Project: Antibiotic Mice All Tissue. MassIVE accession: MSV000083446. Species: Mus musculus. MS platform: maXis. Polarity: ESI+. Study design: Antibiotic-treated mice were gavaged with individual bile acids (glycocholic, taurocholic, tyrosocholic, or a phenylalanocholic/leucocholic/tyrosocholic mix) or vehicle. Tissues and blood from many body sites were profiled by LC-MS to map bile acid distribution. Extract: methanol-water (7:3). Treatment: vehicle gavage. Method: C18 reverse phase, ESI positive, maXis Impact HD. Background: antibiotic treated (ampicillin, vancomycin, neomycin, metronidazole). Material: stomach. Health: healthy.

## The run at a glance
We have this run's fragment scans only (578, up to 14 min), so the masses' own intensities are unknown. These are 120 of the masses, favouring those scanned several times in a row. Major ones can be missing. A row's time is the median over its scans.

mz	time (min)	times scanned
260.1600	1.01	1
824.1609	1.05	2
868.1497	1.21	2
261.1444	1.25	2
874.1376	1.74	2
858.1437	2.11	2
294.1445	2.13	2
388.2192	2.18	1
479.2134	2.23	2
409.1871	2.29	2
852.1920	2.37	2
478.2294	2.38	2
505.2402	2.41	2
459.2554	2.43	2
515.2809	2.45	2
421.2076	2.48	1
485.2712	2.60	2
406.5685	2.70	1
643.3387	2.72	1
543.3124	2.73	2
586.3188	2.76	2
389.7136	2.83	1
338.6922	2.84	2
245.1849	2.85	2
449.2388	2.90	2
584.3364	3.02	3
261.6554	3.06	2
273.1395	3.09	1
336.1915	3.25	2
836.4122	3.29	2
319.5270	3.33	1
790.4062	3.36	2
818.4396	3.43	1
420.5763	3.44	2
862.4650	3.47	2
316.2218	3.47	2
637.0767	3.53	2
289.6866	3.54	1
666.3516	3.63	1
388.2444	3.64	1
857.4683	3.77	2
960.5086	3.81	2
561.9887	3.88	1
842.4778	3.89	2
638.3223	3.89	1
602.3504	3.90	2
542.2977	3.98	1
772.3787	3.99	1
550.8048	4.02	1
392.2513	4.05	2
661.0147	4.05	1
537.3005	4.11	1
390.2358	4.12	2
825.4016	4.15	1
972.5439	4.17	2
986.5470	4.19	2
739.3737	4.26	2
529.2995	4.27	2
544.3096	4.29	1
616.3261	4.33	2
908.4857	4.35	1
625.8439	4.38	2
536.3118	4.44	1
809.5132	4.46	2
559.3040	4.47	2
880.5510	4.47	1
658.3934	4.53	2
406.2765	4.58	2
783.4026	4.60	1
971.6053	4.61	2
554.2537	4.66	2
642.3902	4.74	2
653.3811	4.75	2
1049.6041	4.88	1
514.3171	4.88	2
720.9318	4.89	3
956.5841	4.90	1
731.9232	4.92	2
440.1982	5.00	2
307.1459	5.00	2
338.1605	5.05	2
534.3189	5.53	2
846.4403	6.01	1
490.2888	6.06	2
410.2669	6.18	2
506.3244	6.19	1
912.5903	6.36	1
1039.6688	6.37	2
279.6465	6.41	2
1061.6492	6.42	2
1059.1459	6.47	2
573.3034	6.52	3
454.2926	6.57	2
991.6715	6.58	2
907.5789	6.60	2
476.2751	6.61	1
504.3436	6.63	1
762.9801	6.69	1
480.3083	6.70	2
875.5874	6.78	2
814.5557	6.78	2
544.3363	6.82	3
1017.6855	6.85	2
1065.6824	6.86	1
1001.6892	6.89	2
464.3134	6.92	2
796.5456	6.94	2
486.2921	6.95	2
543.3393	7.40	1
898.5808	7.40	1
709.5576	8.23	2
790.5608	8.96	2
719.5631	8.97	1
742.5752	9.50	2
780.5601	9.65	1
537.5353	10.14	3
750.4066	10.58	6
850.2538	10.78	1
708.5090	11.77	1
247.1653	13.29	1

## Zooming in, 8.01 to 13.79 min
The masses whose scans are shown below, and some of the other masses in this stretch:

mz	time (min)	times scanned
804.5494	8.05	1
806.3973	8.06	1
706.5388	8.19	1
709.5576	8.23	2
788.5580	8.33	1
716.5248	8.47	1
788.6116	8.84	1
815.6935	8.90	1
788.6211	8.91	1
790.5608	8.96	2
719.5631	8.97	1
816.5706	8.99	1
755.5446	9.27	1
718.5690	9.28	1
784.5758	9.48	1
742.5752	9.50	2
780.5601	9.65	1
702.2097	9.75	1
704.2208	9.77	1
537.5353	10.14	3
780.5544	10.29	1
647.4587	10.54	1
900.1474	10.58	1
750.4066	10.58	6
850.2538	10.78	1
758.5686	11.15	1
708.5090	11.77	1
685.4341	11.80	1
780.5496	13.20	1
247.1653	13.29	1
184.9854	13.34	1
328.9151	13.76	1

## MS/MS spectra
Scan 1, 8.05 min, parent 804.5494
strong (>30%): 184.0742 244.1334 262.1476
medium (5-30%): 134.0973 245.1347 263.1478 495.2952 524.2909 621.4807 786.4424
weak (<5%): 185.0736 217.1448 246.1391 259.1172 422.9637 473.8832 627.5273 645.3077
phosphatidylcholine; PC 38:7; C46H78NO8P; [M+H]+. Only the total of carbons and double bonds is known.
Peak assignments: 134.0973 C9H12N+; 244.1334 C15H18NO2+

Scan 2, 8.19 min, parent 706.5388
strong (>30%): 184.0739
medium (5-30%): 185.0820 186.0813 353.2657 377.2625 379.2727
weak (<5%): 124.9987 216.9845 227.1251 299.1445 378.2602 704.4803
PC 30:0, C38H76NO8P, [M+H]+; phosphatidylcholine by its class-specific fragments.
Peak assignments: 124.9987 C2H6O4P+; 353.2657 C21H37O4+

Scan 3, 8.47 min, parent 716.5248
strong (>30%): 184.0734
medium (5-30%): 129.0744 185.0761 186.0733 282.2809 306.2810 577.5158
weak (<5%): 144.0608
The ion is C39H75NO8P+. Confidence 0.92. Class: Glycerophospholipids. A better scan would help confirm this.
Peak assignments: 184.0734 C5H15NO4P+; 577.5158 C37H69O4+

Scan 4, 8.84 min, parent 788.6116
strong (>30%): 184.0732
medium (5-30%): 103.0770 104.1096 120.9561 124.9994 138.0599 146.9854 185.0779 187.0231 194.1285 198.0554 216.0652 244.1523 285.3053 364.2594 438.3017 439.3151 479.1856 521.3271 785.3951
[M+H]+ of PC 36:1, C44H86NO8P. Confidence 0.98.
Peak assignments: 124.9994 C2H6O4P+; 184.0732 C5H15NO4P+; 198.0554 C12H8NO2+; 216.0652 C12H10NO3+; 244.1523 C12H22NO4+; 364.2594 C18H39NO4P+; 439.3151 C22H48O6P+

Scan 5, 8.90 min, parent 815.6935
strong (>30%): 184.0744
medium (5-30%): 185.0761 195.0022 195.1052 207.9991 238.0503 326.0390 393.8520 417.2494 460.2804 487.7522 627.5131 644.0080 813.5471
Likely formula C47H95N2O6P ([M+H]+, ion C47H96N2O6P+). Confidence 0.73.
Peak assignments: 207.9991 C5H7NO6P+; 417.2494 C20H38N2O5P+; 627.5131 C37H72O5P+

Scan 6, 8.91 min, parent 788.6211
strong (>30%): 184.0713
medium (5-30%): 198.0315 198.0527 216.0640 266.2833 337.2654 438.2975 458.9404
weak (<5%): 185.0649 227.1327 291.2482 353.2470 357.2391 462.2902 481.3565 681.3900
Probably PC 36:1, C44H86NO8P, as [M+H]+. A better scan would help confirm this. Confidence 0.74.
Peak assignments: 198.0315 C8H9NO3P+; 198.0527 C5H13NO5P+; 266.2833 C18H36N+; 438.2975 C21H45NO6P+

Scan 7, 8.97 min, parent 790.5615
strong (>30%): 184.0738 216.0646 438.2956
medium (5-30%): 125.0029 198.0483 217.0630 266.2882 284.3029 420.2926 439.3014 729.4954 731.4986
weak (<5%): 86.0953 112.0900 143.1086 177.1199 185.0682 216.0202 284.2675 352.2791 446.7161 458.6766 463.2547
Probably PC 34:2;O2, C42H80NO10P, as [M+H]+. Confidence 0.74.
Peak assignments: 86.0953 C5H12N+; 184.0738 C5H15NO4P+; 216.0646 C12H10NO3+; 420.2926 C21H42NO7+; 438.2956 C21H45NO6P+

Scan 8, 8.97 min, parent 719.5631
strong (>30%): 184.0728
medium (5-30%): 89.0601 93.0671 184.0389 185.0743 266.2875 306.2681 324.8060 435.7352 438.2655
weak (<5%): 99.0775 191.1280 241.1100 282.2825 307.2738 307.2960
Tentative composition C39H80N2O7P+. A better scan would help confirm this. Confidence 0.52.
Peak assignments: 184.0389 C11H6NO2+; 184.0728 C5H15NO4P+; 191.1280 C9H19O4+

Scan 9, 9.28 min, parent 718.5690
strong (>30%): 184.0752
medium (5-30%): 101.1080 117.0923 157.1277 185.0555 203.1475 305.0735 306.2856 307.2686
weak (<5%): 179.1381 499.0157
Probably PC O-32:1, C40H80NO7P, as [M+H]+. Confidence 0.72.
Peak assignments: 184.0752 C12H10NO+; 185.0555 C5H14O5P+

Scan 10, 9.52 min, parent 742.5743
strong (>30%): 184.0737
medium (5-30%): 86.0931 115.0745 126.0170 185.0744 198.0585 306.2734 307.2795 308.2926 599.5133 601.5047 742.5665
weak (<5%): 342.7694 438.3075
[M+H]+ of PC O-34:3, C42H80NO7P (rule-based lipid annotation).
Peak assignments: 115.0745 C6H11O2+; 126.0170 C5H4NO3+; 184.0737 C5H15NO4P+; 308.2926 C20H38NO+; 599.5133 C36H72O4P+; 742.5665 precursor

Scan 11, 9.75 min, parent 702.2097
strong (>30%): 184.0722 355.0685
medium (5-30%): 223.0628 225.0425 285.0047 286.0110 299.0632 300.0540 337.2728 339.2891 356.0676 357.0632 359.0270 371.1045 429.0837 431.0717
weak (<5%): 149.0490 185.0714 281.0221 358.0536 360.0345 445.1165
Reads as siloxane background ion. A better scan would help confirm this. Confidence 0.92.

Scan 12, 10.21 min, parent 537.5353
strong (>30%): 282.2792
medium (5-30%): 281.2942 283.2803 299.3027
Tentatively N-[2-(hexadecanoylamino)ethyl]hexadecanamide, CCCCCCCCCCCCCCCC(=O)NCCNC(=O)CCCCCCCCCCCCCCC or a related isomer (C34H68N2O2, [M+H]+). Confidence 0.68. Class: Fatty Acyls.
Peak assignments: 281.2942 C18H37N2+; 282.2792 C18H36NO+; 299.3027 C18H39N2O+

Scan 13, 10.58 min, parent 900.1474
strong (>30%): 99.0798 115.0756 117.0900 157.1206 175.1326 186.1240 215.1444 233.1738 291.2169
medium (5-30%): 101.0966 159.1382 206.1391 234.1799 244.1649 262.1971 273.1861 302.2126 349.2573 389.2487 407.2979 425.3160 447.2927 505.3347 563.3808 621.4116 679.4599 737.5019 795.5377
By mass alone: 159.1382 C9H19O2+, 101.0966 C6H13O+. Formula: undetermined. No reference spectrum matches.

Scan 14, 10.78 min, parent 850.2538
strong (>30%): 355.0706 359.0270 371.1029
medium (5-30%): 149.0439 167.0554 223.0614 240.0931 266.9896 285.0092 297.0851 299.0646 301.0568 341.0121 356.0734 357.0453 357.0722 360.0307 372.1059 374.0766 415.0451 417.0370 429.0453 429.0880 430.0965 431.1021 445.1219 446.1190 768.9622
Reads as siloxane background ion. Confidence 0.95.

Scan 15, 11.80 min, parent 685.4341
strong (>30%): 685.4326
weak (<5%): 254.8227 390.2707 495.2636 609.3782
Likely Tris(2,4-di-tert-butylphenyl)phosphate, CC(C)(C)c1ccc(OP(=O)(Oc2ccc(C(C)(C)C)cc2C(C)(C)C)Oc2ccc(C(C)(C)C)cc2C(C)(C)C)c(C(C)(C)C)c1 (C42H63O4P, [M+Na]+). Confidence 0.79. Class: Organic phosphoric acids and derivatives. This ion alone may not settle the call.

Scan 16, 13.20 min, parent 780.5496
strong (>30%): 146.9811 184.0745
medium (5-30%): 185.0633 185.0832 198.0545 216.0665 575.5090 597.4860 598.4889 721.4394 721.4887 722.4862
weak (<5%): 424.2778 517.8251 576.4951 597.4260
Tentatively the lipid PC 36:5 (C44H78NO8P, [M+H]+). Confidence 0.56.
Peak assignments: 198.0545 C12H8NO2+; 216.0665 C12H10NO3+; 576.4951 C36H66NO4+; 597.4260 C34H62O6P+

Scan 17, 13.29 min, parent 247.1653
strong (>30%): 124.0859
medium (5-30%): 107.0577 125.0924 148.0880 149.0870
Tentative composition C12H19N6+. A better scan would help confirm this. Confidence 0.84.
Peak assignments: 124.0859 C6H10N3+

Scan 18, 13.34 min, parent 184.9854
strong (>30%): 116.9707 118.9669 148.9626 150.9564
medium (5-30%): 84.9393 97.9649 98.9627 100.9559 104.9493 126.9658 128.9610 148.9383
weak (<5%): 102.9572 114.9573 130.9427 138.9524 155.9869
Reads as inorganic or metal-containing ion. Confidence 0.80.

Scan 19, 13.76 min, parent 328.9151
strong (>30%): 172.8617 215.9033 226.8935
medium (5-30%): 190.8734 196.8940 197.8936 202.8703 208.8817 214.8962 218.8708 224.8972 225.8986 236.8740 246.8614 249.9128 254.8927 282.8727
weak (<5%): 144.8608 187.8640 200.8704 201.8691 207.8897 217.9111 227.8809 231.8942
Reads as inorganic or metal-containing ion. Confidence 0.80.

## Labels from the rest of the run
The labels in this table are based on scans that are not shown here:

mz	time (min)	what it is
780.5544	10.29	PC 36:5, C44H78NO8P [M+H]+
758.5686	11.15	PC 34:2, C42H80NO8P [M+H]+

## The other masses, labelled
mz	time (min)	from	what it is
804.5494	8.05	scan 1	PC 38:7, C46H78NO8P [M+H]+
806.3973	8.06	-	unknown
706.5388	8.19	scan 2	PC 30:0, C38H76NO8P [M+H]+
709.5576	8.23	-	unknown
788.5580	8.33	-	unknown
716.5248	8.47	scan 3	probably C39H75NO8P+
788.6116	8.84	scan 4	PC 36:1, C44H86NO8P [M+H]+
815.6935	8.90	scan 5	probably C47H95N2O6P [M+H]+
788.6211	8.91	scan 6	likely PC 36:1, C44H86NO8P [M+H]+
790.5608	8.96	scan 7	likely PC 34:2;O2, C42H80NO10P [M+H]+
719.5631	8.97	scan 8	tentatively C39H80N2O7P+
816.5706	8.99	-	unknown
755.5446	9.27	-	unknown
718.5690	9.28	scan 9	likely PC O-32:1, C40H80NO7P [M+H]+
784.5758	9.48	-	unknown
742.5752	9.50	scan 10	PC O-34:3, C42H80NO7P [M+H]+
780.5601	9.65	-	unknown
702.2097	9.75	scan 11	probably a siloxane background ion
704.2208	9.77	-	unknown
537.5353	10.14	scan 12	tentatively N-[2-(hexadecanoylamino)ethyl]hexadecanamide or an isomer, C34H68N2O2 [M+H]+, usually a lab contaminant
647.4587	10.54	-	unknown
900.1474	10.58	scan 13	unknown
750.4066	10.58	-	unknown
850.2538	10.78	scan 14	probably a siloxane background ion
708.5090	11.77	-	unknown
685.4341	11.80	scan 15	likely Tris(2,4-di-tert-butylphenyl)phosphate, C42H63O4P [M+Na]+, usually a lab contaminant
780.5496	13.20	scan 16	tentatively PC 36:5, C44H78NO8P [M+H]+
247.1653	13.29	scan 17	tentatively C12H19N6+
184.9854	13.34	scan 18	probably an inorganic or metal-containing ion
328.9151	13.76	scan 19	probably an inorganic or metal-containing ion